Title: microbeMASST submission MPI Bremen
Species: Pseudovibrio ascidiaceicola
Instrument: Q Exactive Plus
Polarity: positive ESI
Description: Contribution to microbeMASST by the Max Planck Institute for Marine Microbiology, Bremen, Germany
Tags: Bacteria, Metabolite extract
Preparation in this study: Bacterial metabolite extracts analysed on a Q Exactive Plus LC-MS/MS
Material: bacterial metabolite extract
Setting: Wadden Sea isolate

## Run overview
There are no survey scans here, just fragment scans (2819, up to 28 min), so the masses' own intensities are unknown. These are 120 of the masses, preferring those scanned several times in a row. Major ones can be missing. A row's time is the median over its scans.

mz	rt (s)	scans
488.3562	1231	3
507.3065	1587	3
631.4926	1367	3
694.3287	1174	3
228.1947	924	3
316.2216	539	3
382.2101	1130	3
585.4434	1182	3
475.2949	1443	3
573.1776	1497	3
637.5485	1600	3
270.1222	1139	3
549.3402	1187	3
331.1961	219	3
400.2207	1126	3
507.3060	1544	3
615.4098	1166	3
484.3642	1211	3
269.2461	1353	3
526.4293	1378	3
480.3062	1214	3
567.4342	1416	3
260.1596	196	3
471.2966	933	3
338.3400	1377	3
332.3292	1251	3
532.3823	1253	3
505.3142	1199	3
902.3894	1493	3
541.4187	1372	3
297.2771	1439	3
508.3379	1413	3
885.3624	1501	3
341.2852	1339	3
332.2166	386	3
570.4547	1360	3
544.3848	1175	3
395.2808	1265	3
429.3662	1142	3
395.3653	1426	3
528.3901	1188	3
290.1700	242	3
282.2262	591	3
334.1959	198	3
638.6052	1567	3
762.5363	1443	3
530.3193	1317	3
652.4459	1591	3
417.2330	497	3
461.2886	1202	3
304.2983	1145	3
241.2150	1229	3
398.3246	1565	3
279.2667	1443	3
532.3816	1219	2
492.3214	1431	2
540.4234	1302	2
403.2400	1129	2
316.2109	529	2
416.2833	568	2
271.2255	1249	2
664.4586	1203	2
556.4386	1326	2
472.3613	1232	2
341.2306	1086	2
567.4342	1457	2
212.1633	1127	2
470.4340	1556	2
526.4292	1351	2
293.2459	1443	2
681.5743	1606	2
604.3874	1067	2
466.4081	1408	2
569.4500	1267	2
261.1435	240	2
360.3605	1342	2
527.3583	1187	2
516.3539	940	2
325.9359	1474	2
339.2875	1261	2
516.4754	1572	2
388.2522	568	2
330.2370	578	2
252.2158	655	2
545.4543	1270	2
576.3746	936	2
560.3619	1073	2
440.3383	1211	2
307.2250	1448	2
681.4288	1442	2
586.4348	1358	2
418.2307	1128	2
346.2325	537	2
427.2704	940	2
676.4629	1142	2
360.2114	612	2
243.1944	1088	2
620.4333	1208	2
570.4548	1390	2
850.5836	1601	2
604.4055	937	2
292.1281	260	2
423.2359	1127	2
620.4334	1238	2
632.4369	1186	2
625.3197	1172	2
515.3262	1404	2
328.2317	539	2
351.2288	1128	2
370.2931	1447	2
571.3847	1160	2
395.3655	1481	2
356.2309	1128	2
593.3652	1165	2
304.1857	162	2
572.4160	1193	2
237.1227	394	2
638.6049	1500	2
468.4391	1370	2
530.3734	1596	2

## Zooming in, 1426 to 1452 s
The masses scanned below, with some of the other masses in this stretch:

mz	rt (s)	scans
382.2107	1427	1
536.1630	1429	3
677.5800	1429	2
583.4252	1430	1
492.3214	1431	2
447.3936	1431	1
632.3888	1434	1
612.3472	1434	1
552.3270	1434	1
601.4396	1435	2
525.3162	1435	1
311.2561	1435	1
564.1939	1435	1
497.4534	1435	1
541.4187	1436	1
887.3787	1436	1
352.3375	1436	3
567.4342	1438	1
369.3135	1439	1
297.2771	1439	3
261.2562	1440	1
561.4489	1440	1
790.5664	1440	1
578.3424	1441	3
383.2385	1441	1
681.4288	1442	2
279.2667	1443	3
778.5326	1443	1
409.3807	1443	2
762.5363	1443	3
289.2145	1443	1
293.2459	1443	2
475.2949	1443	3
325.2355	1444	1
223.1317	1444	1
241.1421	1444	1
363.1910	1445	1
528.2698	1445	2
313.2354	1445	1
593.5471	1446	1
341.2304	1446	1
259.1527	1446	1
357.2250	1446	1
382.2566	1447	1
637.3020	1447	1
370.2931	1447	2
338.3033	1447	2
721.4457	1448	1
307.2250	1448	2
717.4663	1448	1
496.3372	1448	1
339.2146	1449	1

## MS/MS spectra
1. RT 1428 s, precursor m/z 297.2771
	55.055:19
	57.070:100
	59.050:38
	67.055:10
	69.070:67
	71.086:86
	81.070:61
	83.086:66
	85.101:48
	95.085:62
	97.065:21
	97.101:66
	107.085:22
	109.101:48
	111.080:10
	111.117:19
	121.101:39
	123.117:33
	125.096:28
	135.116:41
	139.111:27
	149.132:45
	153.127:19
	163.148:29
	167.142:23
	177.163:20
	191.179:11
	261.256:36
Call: A weak lead: FA 18:1 methyl ester, C19H36O2, [M+H]+.
Peak formulas, by exact mass:
  55.055 C4H7+
  57.070 C4H9+
  59.050 C3H7O+
  67.055 C5H7+
  69.070 C5H9+
  71.086 C5H11+
  81.070 C6H9+
  83.086 C6H11+
  85.101 C6H13+
  95.085 C7H11+
  97.065 C6H9O+
  97.101 C7H13+
  107.085 C8H11+
  109.101 C8H13+ (C11H24O2 lost)
  111.080 C7H11O+ (C12H26O lost)
  111.117 C8H15+ (C11H22O2 lost)
  121.101 C9H13+
  123.117 C9H15+ (C10H22O2 lost)
  125.096 C8H13O+ (C11H24O lost)
  135.116 C10H15+
  139.111 C9H15O+ (C10H22O lost)
  149.132 C11H17+
  153.127 C10H17O+ (C9H20O lost)
  163.148 C12H19+
  167.142 C11H19O+ (C8H18O lost)
  261.256 C19H33+ (2 H2O lost)

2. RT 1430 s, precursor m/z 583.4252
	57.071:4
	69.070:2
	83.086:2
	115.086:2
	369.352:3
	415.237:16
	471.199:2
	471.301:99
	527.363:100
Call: Ion C37H60O3P+, likely [M+H]+ of C37H59O3P; structure open.
Peak formulas, by exact mass:
  415.237 C25H36O3P+ (C12H24 lost)
  471.301 C29H44O3P+ (C8H16 lost)
  527.363 C33H52O3P+ (C4H8 lost)
Candidates for C37H59O3P [M+H]+, with the chance of each:
  19% CCCCC(CC)COP1Oc2c(cc(C(C)(C)C)cc2C(C)(C)C)Cc2cc(C(C)(C)C)cc(C(C)(C)C)c2O1
  11% CCCCCCCCOP1Oc2c(cc(C(C)(C)C)cc2C(C)(C)C)Cc2cc(C(C)(C)C)cc(C(C)(C)C)c2O1
  3% CCCCCCCCOc1c(C(C)(C)C)cc(C(C)(C)C)c2c1Cc1cc(C(C)(C)C)cc(C(C)(C)C)c1OPO2
  67% none of these

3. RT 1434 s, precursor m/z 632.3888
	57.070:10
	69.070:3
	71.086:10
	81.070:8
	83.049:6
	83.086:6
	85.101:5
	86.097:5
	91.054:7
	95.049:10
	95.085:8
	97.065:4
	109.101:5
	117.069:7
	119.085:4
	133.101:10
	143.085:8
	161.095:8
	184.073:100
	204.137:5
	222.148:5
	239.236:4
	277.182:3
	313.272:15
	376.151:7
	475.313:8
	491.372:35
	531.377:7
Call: Best ion formula, uncertain: C32H59NO9P+. Class: Glycerophospholipids.
Peak formulas, by exact mass:
  57.070 C4H9+
  71.086 C5H11+
  81.070 C6H9+
  83.049 C5H7O+
  83.086 C6H11+
  85.101 C6H13+
  86.097 C5H12N+
  91.054 C7H7+
  95.049 C6H7O+
  95.085 C7H11+
  109.101 C8H13+
  117.069 C9H9+
  119.085 C9H11+
  133.101 C10H13+
  143.085 C11H11+
  161.095 C11H13O+
  184.073 C5H15NO4P+
  204.137 C13H18NO+
  222.148 C13H20NO2+
  313.272 C19H37O3+
  376.151 C16H27NO7P+
  491.372 C30H51O5+ (C2H8NO4P lost)

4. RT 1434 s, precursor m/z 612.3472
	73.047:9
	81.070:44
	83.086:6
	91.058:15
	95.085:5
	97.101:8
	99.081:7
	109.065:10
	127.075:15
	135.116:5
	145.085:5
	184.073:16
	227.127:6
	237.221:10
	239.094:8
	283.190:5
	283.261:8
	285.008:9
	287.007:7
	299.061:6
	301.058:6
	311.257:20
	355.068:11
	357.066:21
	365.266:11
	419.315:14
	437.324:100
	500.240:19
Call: Low-mass fragments fit 145.085 C7H13O3+, 135.116 C10H15+, 127.075 C7H11O2+, 109.065 C7H9O+, 99.081 C6H11O+, 97.101 C7H13+, 95.085 C7H11+, 83.086 C6H11+, 81.070 C6H9+.

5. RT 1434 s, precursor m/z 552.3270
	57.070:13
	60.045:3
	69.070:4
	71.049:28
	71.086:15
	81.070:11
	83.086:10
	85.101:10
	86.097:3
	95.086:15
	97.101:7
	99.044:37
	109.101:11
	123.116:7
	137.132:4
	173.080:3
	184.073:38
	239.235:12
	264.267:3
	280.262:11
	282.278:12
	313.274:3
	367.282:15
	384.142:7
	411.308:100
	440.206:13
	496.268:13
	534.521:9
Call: Composition C26H51NO9P+; not identified further.
Peak formulas, by exact mass:
  57.070 C4H9+
  71.049 C4H7O+
  71.086 C5H11+
  81.070 C6H9+
  83.086 C6H11+
  85.101 C6H13+
  95.086 C7H11+
  97.101 C7H13+
  99.044 C5H7O2+
  109.101 C8H13+
  123.116 C9H15+
  184.073 C5H15NO4P+
  280.262 C18H34NO+
  282.278 C18H36NO+
  384.142 C14H27NO9P+ (C12H24 lost)
  411.308 C24H43O5+ (C2H8NO4P lost)

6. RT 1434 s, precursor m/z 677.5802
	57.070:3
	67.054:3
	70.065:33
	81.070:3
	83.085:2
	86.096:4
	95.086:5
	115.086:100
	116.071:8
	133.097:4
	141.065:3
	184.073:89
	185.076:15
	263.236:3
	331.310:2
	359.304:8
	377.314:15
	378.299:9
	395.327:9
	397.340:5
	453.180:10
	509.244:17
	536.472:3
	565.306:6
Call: Low-mass fragments fit 116.071 C5H10NO2+, 115.086 C5H11N2O+, 70.065 C4H8N+.

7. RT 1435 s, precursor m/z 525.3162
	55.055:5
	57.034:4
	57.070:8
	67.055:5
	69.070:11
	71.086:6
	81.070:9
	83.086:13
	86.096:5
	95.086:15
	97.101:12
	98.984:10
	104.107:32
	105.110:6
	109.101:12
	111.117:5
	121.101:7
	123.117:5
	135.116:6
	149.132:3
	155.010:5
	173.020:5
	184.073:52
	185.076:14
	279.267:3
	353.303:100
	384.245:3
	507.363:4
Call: Low-mass fragments fit 135.116 C10H15+, 121.101 C9H13+, 109.101 C8H13+, 104.107 C5H14NO+, 97.101 C7H13+, 95.086 C7H11+, 83.086 C6H11+, 81.070 C6H9+, 71.086 C5H11+, 69.070 C5H9+, 67.055 C5H7+, 57.070 C4H9+.

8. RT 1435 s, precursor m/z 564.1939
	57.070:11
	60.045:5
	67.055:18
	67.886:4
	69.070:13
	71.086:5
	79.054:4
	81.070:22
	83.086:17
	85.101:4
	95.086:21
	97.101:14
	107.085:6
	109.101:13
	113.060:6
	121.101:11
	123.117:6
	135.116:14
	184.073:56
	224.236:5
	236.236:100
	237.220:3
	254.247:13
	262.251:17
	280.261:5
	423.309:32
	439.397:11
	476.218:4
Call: Low-mass fragments fit 135.116 C10H15+, 123.117 C9H15+, 121.101 C9H13+, 113.060 C6H9O2+, 109.101 C8H13+, 107.085 C8H11+, 97.101 C7H13+, 95.086 C7H11+, 83.086 C6H11+, 81.070 C6H9+, 69.070 C5H9+, 67.055 C5H7+, 60.045 C2H6NO+, 57.070 C4H9+.

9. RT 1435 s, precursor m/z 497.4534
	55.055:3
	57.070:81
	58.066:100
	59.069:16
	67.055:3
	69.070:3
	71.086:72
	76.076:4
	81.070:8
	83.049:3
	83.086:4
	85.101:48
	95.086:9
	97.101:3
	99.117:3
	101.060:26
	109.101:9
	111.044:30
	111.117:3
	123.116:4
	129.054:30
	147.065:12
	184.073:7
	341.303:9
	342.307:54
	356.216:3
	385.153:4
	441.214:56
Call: Low-mass fragments fit 147.065 C6H11O4+, 129.054 C6H9O3+, 111.044 C6H7O2+, 109.101 C8H13+, 101.060 C5H9O2+, 95.086 C7H11+, 85.101 C6H13+, 81.070 C6H9+, 71.086 C5H11+.

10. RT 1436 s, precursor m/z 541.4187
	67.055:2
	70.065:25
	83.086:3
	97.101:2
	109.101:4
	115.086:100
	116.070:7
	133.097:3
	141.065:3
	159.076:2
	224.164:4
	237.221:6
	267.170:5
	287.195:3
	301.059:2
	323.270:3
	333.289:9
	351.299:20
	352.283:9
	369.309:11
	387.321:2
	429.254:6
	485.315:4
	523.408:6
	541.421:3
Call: Ion C30H57N2O6+, likely [M+H]+ of C30H56N2O6; structure open. Class: Carboxylic acids and derivatives.
Peak formulas, by exact mass:
  70.065 C4H8N+
  115.086 C5H11N2O+
  116.070 C5H10NO2+
  237.221 C16H29O+
  267.170 C14H23N2O3+
  333.289 C21H37N2O+
  351.299 C21H39N2O2+ (C9H18O4 lost)
  352.283 C21H38NO3+ (C9H19NO3 lost)
  369.309 C21H41N2O3+ (C9H16O3 lost)
  523.408 C30H55N2O5+ (H2O lost)
  541.421 C30H57N2O6+ (precursor)

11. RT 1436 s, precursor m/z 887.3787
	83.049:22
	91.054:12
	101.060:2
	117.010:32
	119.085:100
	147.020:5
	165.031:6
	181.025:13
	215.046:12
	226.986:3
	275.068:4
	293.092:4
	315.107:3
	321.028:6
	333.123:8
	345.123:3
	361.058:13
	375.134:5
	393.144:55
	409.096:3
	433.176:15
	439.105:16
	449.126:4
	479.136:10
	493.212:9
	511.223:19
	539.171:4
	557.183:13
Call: Low-mass fragments fit 119.085 C9H11+, 91.054 C7H7+, 83.049 C5H7O+.

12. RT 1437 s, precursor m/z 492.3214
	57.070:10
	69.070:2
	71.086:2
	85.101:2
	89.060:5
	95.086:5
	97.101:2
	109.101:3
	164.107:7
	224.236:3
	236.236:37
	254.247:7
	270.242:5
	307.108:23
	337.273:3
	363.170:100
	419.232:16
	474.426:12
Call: Best ion formula, uncertain: C28H47NO4P+. This ion alone may not settle the call.
Peak formulas, by exact mass:
  57.070 C4H9+
  95.086 C7H11+
  164.107 C10H14NO+
  236.236 C16H30N+
  254.247 C16H32NO+
  307.108 C16H20O4P+ (C12H27N lost)
  363.170 C20H28O4P+ (C8H19N lost)
  419.232 C24H36O4P+ (C4H11N lost)

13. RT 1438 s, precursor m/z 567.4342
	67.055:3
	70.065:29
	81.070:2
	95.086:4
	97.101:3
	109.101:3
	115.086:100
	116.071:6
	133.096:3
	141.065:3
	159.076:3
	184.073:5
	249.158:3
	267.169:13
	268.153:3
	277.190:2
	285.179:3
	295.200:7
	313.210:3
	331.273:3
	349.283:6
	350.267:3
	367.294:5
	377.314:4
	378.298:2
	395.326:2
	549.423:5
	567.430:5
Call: Ion C32H59N2O6+, likely [M+H]+ of C32H58N2O6; structure open.
Peak formulas, by exact mass:
  70.065 C4H8N+
  115.086 C5H11N2O+
  116.071 C5H10NO2+
  267.169 C14H23N2O3+
  295.200 C16H27N2O3+
  349.283 C21H37N2O2+
  367.294 C21H39N2O3+
  567.430 C32H59N2O6+ (precursor)

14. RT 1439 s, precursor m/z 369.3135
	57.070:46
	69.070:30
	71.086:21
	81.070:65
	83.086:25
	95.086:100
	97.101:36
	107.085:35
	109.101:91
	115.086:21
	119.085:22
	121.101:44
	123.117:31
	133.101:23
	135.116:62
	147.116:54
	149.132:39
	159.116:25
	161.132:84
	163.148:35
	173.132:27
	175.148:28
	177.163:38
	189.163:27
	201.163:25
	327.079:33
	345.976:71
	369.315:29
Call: Composition C26H41O+; not identified further.
Peak formulas, by exact mass:
  57.070 C4H9+
  69.070 C5H9+
  71.086 C5H11+
  81.070 C6H9+
  83.086 C6H11+
  95.086 C7H11+
  97.101 C7H13+
  107.085 C8H11+
  109.101 C8H13+
  119.085 C9H11+
  121.101 C9H13+
  123.117 C9H15+
  133.101 C10H13+
  135.116 C10H15+
  147.116 C11H15+
  149.132 C11H17+
  159.116 C12H15+
  161.132 C12H17+
  163.148 C12H19+
  173.132 C13H17+ (C13H24O lost)
  175.148 C13H19+ (C13H22O lost)
  177.163 C13H21+ (C13H20O lost)
  189.163 C14H21+ (C12H20O lost)
  201.163 C15H21+ (C11H20O lost)
  369.315 C26H41O+ (precursor)

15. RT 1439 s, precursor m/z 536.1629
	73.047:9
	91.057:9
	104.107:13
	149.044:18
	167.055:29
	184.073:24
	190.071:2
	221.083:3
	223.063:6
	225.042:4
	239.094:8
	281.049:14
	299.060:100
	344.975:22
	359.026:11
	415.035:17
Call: Low-mass fragments fit 149.044 C5H9O5+, 104.107 C5H14NO+.

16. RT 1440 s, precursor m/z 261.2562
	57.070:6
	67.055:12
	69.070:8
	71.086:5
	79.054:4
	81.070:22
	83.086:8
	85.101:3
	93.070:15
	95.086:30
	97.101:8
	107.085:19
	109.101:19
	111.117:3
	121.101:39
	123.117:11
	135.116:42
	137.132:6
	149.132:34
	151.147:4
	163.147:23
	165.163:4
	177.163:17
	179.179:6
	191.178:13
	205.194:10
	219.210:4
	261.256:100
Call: Appears at about the same time as scan 1, and the two masses fit one molecule, C19H36O2, as [M+H]+ there and [M+H-2H2O]+ here. The ion is then C19H33+.
Peak formulas, by exact mass:
  57.070 C4H9+
  67.055 C5H7+ (C14H26 lost)
  69.070 C5H9+ (C14H24 lost)
  71.086 C5H11+ (C14H22 lost)
  79.054 C6H7+ (C13H26 lost)
  81.070 C6H9+ (C13H24 lost)
  83.086 C6H11+ (C13H22 lost)
  85.101 C6H13+ (C13H20 lost)
  93.070 C7H9+ (C12H24 lost)
  95.086 C7H11+ (C12H22 lost)
  97.101 C7H13+ (C12H20 lost)
  107.085 C8H11+ (C11H22 lost)
  109.101 C8H13+ (C11H20 lost)
  111.117 C8H15+ (C11H18 lost)
  121.101 C9H13+ (C10H20 lost)
  123.117 C9H15+ (C10H18 lost)
  135.116 C10H15+ (C9H18 lost)
  137.132 C10H17+ (C9H16 lost)
  149.132 C11H17+ (C8H16 lost)
  151.147 C11H19+ (C8H14 lost)
  163.147 C12H19+ (C7H14 lost)
  165.163 C12H21+ (C7H12 lost)
  177.163 C13H21+ (C6H12 lost)
  179.179 C13H23+ (C6H10 lost)
  191.178 C14H23+ (C5H10 lost)
  205.194 C15H25+ (C4H8 lost)
  219.210 C16H27+ (C3H6 lost)
  261.256 C19H33+ (precursor)

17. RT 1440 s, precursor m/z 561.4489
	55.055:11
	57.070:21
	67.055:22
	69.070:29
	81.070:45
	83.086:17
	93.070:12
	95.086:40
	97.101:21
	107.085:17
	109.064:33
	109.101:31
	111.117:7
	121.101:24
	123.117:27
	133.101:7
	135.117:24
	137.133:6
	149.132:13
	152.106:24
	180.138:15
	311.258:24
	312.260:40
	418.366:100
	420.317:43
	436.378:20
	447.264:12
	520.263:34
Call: Best ion formula, uncertain: C35H61O5+.
Peak formulas, by exact mass:
  55.055 C4H7+
  57.070 C4H9+
  67.055 C5H7+
  69.070 C5H9+
  81.070 C6H9+
  83.086 C6H11+
  93.070 C7H9+
  95.086 C7H11+
  97.101 C7H13+
  107.085 C8H11+
  109.064 C7H9O+
  109.101 C8H13+
  111.117 C8H15+
  121.101 C9H13+
  123.117 C9H15+
  133.101 C10H13+
  135.117 C10H15+
  137.133 C10H17+
  149.132 C11H17+
  311.258 C19H35O3+

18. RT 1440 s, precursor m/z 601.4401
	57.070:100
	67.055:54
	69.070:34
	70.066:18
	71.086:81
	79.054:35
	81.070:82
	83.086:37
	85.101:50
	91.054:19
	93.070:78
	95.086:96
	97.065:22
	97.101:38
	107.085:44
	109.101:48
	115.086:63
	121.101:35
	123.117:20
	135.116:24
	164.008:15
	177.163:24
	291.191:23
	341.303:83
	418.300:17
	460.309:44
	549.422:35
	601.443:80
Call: Low-mass fragments fit 135.116 C10H15+, 123.117 C9H15+, 121.101 C9H13+, 115.086 C5H11N2O+, 109.101 C8H13+, 107.085 C8H11+, 97.101 C7H13+, 97.065 C6H9O+, 95.086 C7H11+, 93.070 C7H9+, 91.054 C7H7+, 85.101 C6H13+, 83.086 C6H11+, 81.070 C6H9+, 79.054 C6H7+, 71.086 C5H11+, 70.066 C4H8N+, 69.070 C5H9+, 67.055 C5H7+.

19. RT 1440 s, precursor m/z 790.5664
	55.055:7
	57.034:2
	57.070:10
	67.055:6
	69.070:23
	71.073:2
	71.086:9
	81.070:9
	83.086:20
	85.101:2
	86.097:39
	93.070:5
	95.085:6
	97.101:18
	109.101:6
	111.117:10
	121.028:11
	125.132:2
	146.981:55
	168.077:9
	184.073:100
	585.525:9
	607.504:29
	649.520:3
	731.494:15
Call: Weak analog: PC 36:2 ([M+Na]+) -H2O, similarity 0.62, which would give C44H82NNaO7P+. Neutral losses: C3H9N to 731.494. Low-mass fragments fit 111.117 C8H15+, 109.101 C8H13+, 97.101 C7H13+, 95.085 C7H11+, 86.097 C5H12N+, 83.086 C6H11+, 81.070 C6H9+, 71.086 C5H11+, 69.070 C5H9+, 67.055 C5H7+, 57.070 C4H9+, 55.055 C4H7+.

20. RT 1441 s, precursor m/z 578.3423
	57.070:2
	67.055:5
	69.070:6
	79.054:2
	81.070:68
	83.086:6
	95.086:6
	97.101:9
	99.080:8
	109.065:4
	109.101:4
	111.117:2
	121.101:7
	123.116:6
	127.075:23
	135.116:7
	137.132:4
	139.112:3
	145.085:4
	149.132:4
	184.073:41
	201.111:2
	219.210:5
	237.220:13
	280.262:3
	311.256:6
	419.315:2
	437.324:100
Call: Composition C28H53NO9P+; not identified further. Class: Glycerophospholipids.
Peak formulas, by exact mass:
  67.055 C5H7+
  69.070 C5H9+
  81.070 C6H9+
  83.086 C6H11+
  95.086 C7H11+
  97.101 C7H13+
  99.080 C6H11O+
  109.101 C8H13+
  121.101 C9H13+
  123.116 C9H15+
  127.075 C7H11O2+
  135.116 C10H15+
  145.085 C7H13O3+
  184.073 C5H15NO4P+
  219.210 C16H27+
  237.220 C16H29O+
  311.256 C19H35O3+
  437.324 C26H45O5+ (C2H8NO4P lost)

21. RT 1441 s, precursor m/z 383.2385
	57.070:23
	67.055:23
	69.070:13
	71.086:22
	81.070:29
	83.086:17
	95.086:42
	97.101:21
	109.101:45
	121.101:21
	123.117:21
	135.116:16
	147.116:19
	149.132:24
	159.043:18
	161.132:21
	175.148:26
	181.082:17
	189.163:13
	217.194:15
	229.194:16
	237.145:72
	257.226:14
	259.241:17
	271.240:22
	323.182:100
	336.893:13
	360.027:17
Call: Candidate ion formulas, none certain: C19H36NaO6+ 0.21. Low-mass fragments fit 161.132 C12H17+, 149.132 C11H17+, 147.116 C11H15+, 135.116 C10H15+, 123.117 C9H15+, 121.101 C9H13+, 109.101 C8H13+, 97.101 C7H13+, 95.086 C7H11+, 83.086 C6H11+, 81.070 C6H9+, 71.086 C5H11+, 69.070 C5H9+, 67.055 C5H7+, 57.070 C4H9+.

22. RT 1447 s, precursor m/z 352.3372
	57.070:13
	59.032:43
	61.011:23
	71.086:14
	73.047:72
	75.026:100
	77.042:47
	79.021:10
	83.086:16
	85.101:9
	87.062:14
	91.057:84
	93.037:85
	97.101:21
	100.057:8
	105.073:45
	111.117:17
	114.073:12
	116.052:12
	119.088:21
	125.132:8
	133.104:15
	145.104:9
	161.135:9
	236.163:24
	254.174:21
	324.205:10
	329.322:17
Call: Low-mass fragments fit 125.132 C9H17+, 111.117 C8H15+, 97.101 C7H13+, 85.101 C6H13+, 83.086 C6H11+, 71.086 C5H11+, 57.070 C4H9+.

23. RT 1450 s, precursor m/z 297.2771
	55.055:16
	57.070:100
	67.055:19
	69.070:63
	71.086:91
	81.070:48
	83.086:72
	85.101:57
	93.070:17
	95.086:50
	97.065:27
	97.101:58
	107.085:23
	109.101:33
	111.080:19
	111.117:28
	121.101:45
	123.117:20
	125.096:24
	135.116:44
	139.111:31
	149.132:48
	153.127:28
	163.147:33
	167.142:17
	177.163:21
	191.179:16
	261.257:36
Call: A weak lead: FA 18:1 methyl ester, C19H36O2, [M+H]+.
Peak formulas, by exact mass:
  55.055 C4H7+
  57.070 C4H9+
  67.055 C5H7+
  69.070 C5H9+
  71.086 C5H11+
  81.070 C6H9+
  83.086 C6H11+
  85.101 C6H13+
  93.070 C7H9+
  95.086 C7H11+
  97.065 C6H9O+
  97.101 C7H13+
  107.085 C8H11+
  109.101 C8H13+ (C11H24O2 lost)
  111.080 C7H11O+ (C12H26O lost)
  111.117 C8H15+ (C11H22O2 lost)
  121.101 C9H13+
  123.117 C9H15+ (C10H22O2 lost)
  125.096 C8H13O+ (C11H24O lost)
  135.116 C10H15+
  139.111 C9H15O+ (C10H22O lost)
  149.132 C11H17+
  153.127 C10H17O+ (C9H20O lost)
  163.147 C12H19+
  167.142 C11H19O+ (C8H18O lost)
  261.257 C19H33+ (2 H2O lost)

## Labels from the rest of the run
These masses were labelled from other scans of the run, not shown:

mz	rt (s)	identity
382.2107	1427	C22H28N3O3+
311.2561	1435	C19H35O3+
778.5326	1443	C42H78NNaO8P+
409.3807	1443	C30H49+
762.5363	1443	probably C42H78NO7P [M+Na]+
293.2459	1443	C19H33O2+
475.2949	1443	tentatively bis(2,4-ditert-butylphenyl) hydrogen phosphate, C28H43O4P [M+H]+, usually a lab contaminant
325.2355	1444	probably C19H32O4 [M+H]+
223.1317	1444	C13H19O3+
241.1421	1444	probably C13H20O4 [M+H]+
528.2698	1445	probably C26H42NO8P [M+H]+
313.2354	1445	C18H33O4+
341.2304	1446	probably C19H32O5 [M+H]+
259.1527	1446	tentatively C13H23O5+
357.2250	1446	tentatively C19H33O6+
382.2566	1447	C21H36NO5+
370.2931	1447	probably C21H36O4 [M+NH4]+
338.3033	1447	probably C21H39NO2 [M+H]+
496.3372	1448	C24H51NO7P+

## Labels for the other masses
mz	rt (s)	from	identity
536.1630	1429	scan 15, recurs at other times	unknown (perhaps background, or a peak's tail)
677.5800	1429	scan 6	unknown
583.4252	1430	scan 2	probably C37H59O3P [M+H]+
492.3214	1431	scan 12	tentatively C28H47NO4P+
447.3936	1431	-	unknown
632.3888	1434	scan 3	tentatively C32H59NO9P+
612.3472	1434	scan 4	unknown
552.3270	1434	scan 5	C26H51NO9P+
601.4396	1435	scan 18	unknown
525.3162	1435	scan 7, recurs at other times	unknown (perhaps background, or a peak's tail)
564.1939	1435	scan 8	unknown
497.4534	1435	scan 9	unknown
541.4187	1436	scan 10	probably C30H56N2O6 [M+H]+
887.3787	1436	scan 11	unknown
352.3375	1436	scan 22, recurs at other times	unknown (perhaps background, or a peak's tail)
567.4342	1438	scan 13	probably C32H58N2O6 [M+H]+
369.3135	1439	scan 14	C26H41O+
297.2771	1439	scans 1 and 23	tentatively FA 18:1 methyl ester, C19H36O2 [M+H]+
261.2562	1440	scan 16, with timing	probably [M+H-2H2O]+ of the molecule that gives 297.2771 (tentatively FA 18:1 methyl ester)
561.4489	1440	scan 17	tentatively C35H61O5+
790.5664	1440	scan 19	unknown
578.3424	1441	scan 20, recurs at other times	C28H53NO9P+ (perhaps background, or a peak's tail)
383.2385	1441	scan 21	unknown
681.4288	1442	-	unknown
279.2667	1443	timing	probably [M+H-H2O]+ of the molecule that gives 297.2771 (tentatively FA 18:1 methyl ester)
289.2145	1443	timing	probably [M+H-2H2O]+ of the molecule that gives 325.2355 (C19H32O4)
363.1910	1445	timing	probably [M+K]+ of the molecule that gives 325.2355 (C19H32O4)
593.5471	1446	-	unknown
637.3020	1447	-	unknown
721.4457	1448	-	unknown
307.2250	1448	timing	probably [M+H-H2O]+ of the molecule that gives 325.2355 (C19H32O4)
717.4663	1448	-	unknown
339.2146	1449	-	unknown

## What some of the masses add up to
- At 1439 s, 3 masses probably come from one molecule, tentatively FA 18:1 methyl ester (C19H36O2): 297.2771 [M+H]+, 279.2667 [M+H-H2O]+ and 261.2562 [M+H-2H2O]+.
- At 1444 s, 4 masses probably come from one molecule, C19H32O4: 325.2355 [M+H]+, 363.1910 [M+K]+, 307.2250 [M+H-H2O]+ and 289.2145 [M+H-2H2O]+.